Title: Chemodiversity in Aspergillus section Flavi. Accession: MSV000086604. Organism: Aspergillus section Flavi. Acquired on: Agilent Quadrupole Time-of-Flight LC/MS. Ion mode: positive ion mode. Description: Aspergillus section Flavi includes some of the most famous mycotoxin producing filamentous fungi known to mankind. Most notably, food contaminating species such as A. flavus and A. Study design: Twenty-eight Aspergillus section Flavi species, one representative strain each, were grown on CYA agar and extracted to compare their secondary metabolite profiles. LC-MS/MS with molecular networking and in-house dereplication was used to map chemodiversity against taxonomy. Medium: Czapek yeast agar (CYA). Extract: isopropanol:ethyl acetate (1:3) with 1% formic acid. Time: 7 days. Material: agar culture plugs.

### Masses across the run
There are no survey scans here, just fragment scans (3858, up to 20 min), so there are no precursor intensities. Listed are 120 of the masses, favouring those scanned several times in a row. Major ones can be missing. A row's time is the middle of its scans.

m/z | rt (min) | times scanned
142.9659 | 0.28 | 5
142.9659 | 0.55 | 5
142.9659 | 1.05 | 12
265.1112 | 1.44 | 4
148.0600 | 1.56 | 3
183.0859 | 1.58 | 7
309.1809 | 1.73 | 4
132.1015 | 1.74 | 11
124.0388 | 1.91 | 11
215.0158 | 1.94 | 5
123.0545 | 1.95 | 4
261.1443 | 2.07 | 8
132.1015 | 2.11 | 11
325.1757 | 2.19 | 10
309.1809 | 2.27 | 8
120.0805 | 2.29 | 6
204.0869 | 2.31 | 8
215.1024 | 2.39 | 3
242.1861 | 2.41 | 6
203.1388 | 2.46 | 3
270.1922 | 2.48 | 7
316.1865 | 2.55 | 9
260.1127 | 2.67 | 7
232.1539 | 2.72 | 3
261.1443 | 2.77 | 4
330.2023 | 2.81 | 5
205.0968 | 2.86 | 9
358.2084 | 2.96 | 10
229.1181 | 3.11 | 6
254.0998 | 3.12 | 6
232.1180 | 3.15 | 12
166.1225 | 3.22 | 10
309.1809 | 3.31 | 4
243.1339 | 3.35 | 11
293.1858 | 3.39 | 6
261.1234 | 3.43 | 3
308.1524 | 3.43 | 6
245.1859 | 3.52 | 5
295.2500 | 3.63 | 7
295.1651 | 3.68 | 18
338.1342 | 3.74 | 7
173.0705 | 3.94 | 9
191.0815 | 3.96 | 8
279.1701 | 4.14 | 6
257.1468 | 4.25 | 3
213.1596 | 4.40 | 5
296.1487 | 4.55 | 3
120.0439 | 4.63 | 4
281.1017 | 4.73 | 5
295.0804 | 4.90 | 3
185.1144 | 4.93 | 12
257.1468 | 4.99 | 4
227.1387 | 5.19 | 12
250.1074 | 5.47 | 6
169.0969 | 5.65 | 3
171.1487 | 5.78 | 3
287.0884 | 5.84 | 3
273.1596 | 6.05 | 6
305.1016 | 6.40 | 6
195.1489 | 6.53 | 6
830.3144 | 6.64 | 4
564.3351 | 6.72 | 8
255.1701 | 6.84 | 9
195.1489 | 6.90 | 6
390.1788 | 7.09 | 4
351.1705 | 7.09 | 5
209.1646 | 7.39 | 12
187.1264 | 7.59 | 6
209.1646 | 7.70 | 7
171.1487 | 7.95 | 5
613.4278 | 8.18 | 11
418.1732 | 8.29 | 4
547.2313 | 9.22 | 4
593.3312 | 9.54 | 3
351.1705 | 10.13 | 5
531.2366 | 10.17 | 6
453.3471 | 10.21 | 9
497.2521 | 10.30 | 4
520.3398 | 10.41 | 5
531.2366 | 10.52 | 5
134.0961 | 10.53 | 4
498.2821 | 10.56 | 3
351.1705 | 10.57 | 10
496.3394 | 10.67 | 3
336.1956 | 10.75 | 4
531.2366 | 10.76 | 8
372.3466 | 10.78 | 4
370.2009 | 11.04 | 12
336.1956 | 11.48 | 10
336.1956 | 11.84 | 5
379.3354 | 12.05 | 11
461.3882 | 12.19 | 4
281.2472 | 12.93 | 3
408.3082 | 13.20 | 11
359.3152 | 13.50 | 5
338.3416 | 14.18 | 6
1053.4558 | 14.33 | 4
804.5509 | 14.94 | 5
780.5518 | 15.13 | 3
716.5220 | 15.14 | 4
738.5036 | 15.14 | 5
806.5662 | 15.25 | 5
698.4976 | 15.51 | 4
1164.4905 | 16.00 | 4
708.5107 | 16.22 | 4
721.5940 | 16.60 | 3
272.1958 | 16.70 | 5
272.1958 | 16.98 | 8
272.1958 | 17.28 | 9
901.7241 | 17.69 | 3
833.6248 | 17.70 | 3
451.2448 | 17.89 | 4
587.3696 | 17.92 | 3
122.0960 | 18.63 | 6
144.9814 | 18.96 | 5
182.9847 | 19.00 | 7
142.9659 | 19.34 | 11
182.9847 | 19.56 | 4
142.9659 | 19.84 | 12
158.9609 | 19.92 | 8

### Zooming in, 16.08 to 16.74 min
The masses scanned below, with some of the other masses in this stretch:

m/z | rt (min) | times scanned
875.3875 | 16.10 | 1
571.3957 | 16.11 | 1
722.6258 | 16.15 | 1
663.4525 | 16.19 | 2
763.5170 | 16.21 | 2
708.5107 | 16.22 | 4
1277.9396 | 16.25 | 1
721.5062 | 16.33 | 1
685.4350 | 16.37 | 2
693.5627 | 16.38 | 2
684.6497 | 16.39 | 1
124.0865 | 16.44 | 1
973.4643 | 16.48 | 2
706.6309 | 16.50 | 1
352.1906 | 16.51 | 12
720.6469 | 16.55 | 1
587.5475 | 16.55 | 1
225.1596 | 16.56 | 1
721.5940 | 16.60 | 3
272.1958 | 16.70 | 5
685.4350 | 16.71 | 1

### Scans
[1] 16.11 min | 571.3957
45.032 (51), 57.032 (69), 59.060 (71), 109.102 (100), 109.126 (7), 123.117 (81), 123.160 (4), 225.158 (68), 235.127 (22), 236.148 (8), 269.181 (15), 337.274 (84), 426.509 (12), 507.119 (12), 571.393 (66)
The ion is C33H56NaO6+. A better scan would help confirm this.

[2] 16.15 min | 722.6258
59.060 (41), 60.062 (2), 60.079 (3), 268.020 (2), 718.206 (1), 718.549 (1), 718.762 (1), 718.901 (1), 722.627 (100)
The ion is C42H85NNaO6+. Another ion of the same compound would help confirm this.

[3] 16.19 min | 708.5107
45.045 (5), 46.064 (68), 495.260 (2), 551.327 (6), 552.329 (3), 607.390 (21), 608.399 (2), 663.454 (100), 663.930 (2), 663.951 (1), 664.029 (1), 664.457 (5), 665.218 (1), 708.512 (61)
Losses from the precursor: C2H7N to 663.454. Small ions: 46.064 C2H8N+.

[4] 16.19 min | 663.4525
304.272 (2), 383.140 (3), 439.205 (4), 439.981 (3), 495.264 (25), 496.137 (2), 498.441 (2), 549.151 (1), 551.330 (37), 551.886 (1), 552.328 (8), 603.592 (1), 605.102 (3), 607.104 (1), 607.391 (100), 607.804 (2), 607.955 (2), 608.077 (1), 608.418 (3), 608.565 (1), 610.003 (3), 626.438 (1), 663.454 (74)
[M+H]+ of C42H63O4P, probably Tris(2,4-di-tert-butylphenyl)phosphate, CC(C)(C)c1ccc(OP(=O)(Oc2ccc(C(C)(C)C)cc2C(C)(C)C)Oc2ccc(C(C)(C)C)cc2C(C)(C)C)c(C(C)(C)C)c1.
Ranked candidates for C42H63O4P [M+H]+:
Tris(2,4-di-tert-butylphenyl)phosphate, CC(C)(C)c1ccc(OP(=O)(Oc2ccc(C(C)(C)C)cc2C(C)(C)C)Oc2ccc(C(C)(C)C)cc2C(C)(C)C)c(C(C)(C)C)c1, p=0.75
none of these, p=0.25
Fragment ions:
495.264 = C30H40O4P+
551.330 = C34H48O4P+
607.391 = C38H56O4P+ loss of C4H8
663.454 = C42H64O4P+ precursor

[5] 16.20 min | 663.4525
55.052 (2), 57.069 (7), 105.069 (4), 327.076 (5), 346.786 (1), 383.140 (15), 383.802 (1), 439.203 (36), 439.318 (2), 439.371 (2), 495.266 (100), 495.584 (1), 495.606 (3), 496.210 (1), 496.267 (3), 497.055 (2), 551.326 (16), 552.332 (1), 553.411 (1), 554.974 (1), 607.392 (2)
The ion is C42H64O4P+. Likely class: Organic phosphoric acids and derivatives.
Fragment ions:
57.069 = C4H9+
327.076 = C18H16O4P+
383.140 = C22H24O4P+
439.203 = C26H32O4P+
495.266 = C30H40O4P+
551.326 = C34H48O4P+

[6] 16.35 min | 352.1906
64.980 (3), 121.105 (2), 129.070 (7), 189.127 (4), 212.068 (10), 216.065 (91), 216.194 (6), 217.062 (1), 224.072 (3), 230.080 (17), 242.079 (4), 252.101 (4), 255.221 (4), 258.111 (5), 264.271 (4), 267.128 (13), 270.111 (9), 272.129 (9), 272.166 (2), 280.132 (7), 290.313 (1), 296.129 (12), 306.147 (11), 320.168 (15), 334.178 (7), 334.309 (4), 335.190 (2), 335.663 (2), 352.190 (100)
The ion is C22H26NO3+.
Fragment ions:
129.070 = C10H9+
189.127 = C13H17O+
216.065 = C12H10NO3+
230.080 = C13H12NO3+
242.079 = C14H12NO3+
252.101 = C16H14NO2+
258.111 = C15H16NO3+ loss of C7H10
270.111 = C16H16NO3+ loss of C6H10
272.129 = C16H18NO3+ loss of C6H8
280.132 = C18H18NO2+ loss of C4H8O
306.147 = C20H20NO2+ loss of C2H6O
334.178 = C22H24NO2+ loss of H2O
352.190 = C22H26NO3+ precursor

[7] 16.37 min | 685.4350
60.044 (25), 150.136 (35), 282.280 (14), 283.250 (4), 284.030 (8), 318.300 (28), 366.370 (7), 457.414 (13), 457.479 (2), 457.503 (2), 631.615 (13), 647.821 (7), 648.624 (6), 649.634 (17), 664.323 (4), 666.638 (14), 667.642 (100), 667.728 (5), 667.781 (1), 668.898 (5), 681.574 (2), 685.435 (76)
Best ion formula, uncertain: C42H63NaO4P+. Another ion of the same compound would help confirm this. Some main peaks are unassigned, so the spectrum may be mixed.

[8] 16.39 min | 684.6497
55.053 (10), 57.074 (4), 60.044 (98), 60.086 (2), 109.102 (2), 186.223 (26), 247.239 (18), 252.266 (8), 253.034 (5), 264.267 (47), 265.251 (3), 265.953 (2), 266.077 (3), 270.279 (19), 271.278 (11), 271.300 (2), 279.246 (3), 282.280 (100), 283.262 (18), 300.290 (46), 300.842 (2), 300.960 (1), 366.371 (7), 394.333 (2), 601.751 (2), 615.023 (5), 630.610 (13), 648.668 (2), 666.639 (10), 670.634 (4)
The ion is C42H86NO5+.
Fragment ions:
55.053 = C4H7+
60.044 = C2H6NO+
252.266 = C17H34N+
264.267 = C18H34N+
270.279 = C17H36NO+
282.280 = C18H36NO+
283.262 = C18H35O2+
300.290 = C18H38NO2+
366.371 = C24H48NO+
666.639 = C42H84NO4+ loss of H2O

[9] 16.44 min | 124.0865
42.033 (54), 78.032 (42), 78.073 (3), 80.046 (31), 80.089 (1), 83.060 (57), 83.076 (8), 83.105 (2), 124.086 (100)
The ion is C6H10N3+. A better scan would help confirm this.

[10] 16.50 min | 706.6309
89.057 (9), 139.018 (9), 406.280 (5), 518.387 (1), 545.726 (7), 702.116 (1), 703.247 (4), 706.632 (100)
The ion is C42H85NNaO5+. Another ion of the same compound would help confirm this.

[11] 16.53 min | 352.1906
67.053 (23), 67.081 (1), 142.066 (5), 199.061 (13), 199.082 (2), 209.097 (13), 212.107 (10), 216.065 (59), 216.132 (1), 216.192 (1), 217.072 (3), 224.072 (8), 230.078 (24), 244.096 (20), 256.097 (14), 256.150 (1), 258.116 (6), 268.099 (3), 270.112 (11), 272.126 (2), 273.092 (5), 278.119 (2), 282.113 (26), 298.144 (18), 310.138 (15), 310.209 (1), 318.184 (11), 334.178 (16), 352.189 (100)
The ion is C22H26NO3+.
Fragment ions:
199.061 = C12H9NO2+•
212.107 = C14H14NO+
216.065 = C12H10NO3+
244.096 = C14H14NO3+
256.097 = C15H14NO3+ loss of C7H12
270.112 = C16H16NO3+ loss of C6H10
282.113 = C17H16NO3+ loss of C5H10
298.144 = C18H20NO3+ loss of C4H6
334.178 = C22H24NO2+ loss of H2O
352.189 = C22H26NO3+ precursor

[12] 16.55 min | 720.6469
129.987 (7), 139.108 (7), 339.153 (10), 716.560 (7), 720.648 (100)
Best ion formula, uncertain: C43H87NNaO5+. Another ion of the same compound would help confirm this.

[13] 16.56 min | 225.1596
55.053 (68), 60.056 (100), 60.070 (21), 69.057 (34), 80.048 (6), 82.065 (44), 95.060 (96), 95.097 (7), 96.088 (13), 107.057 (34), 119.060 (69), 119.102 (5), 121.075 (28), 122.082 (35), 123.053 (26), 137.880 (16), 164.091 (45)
Best ion formula, uncertain: C12H21N2O2+.
Ranked candidates for C12H20N2O2 [M+H]+:
Ochramide A, CC(C)Cc1cnc(C(O)C(C)C)c(=O)[nH]1, p=0.13
4-(1-methylpyrazol-3-yl)-2-propan-2-yloxan-4-ol, CC(C)C1CC(O)(c2ccn(C)n2)CCO1, p=0.03
none of these, p=0.84
Fragment ions:
55.053 = C4H7+
80.048 = C5H6N+
82.065 = C5H8N+
95.060 = C5H7N2+
119.060 = C7H7N2+
121.075 = C7H9N2+

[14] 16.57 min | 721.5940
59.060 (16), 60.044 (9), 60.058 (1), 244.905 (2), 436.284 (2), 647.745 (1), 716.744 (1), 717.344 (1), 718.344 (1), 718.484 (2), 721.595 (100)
Small ions: 60.044 C2H6NO+, 59.060 C2H7N2+.

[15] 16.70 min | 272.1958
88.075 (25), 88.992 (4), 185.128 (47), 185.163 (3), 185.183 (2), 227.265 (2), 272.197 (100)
Best ion formula, uncertain: C13H26N3O3+. A better scan would help confirm this.
Fragment ions:
88.075 = C4H10NO+
185.128 = C9H17N2O2+ loss of C4H9NO
185.163 = C10H21N2O+ loss of C3H5NO2
272.197 = C13H26N3O3+ precursor

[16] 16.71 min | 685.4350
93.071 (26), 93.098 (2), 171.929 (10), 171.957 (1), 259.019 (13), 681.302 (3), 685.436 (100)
The ion is C42H63NaO4P+. Another ion of the same compound would help confirm this.

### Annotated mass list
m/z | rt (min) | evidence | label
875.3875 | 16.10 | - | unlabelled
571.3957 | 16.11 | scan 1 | probably C33H56NaO6+
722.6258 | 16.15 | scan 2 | probably C42H85NNaO6+
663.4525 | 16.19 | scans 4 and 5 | likely Tris(2,4-di-tert-butylphenyl)phosphate, C42H63O4P [M+H]+, usually a lab contaminant
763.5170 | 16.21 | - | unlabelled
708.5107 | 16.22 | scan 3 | unlabelled
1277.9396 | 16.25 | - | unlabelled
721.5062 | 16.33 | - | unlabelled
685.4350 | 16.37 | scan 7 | tentatively C42H63NaO4P+ (the spectrum may be mixed)
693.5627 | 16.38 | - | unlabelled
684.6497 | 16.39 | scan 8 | C42H86NO5+
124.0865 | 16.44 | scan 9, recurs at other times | probably C6H10N3+ (perhaps background, or a peak's tail)
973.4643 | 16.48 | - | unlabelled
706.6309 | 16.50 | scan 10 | probably C42H85NNaO5+
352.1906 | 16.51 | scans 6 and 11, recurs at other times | C22H26NO3+ (perhaps background, or a peak's tail)
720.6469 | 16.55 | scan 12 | tentatively C43H87NNaO5+
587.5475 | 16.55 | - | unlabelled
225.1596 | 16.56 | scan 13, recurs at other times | tentatively C12H21N2O2+ (perhaps background, or a peak's tail)
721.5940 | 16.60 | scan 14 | unlabelled
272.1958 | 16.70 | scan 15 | tentatively C13H26N3O3+
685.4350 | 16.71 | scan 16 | probably C42H63NaO4P+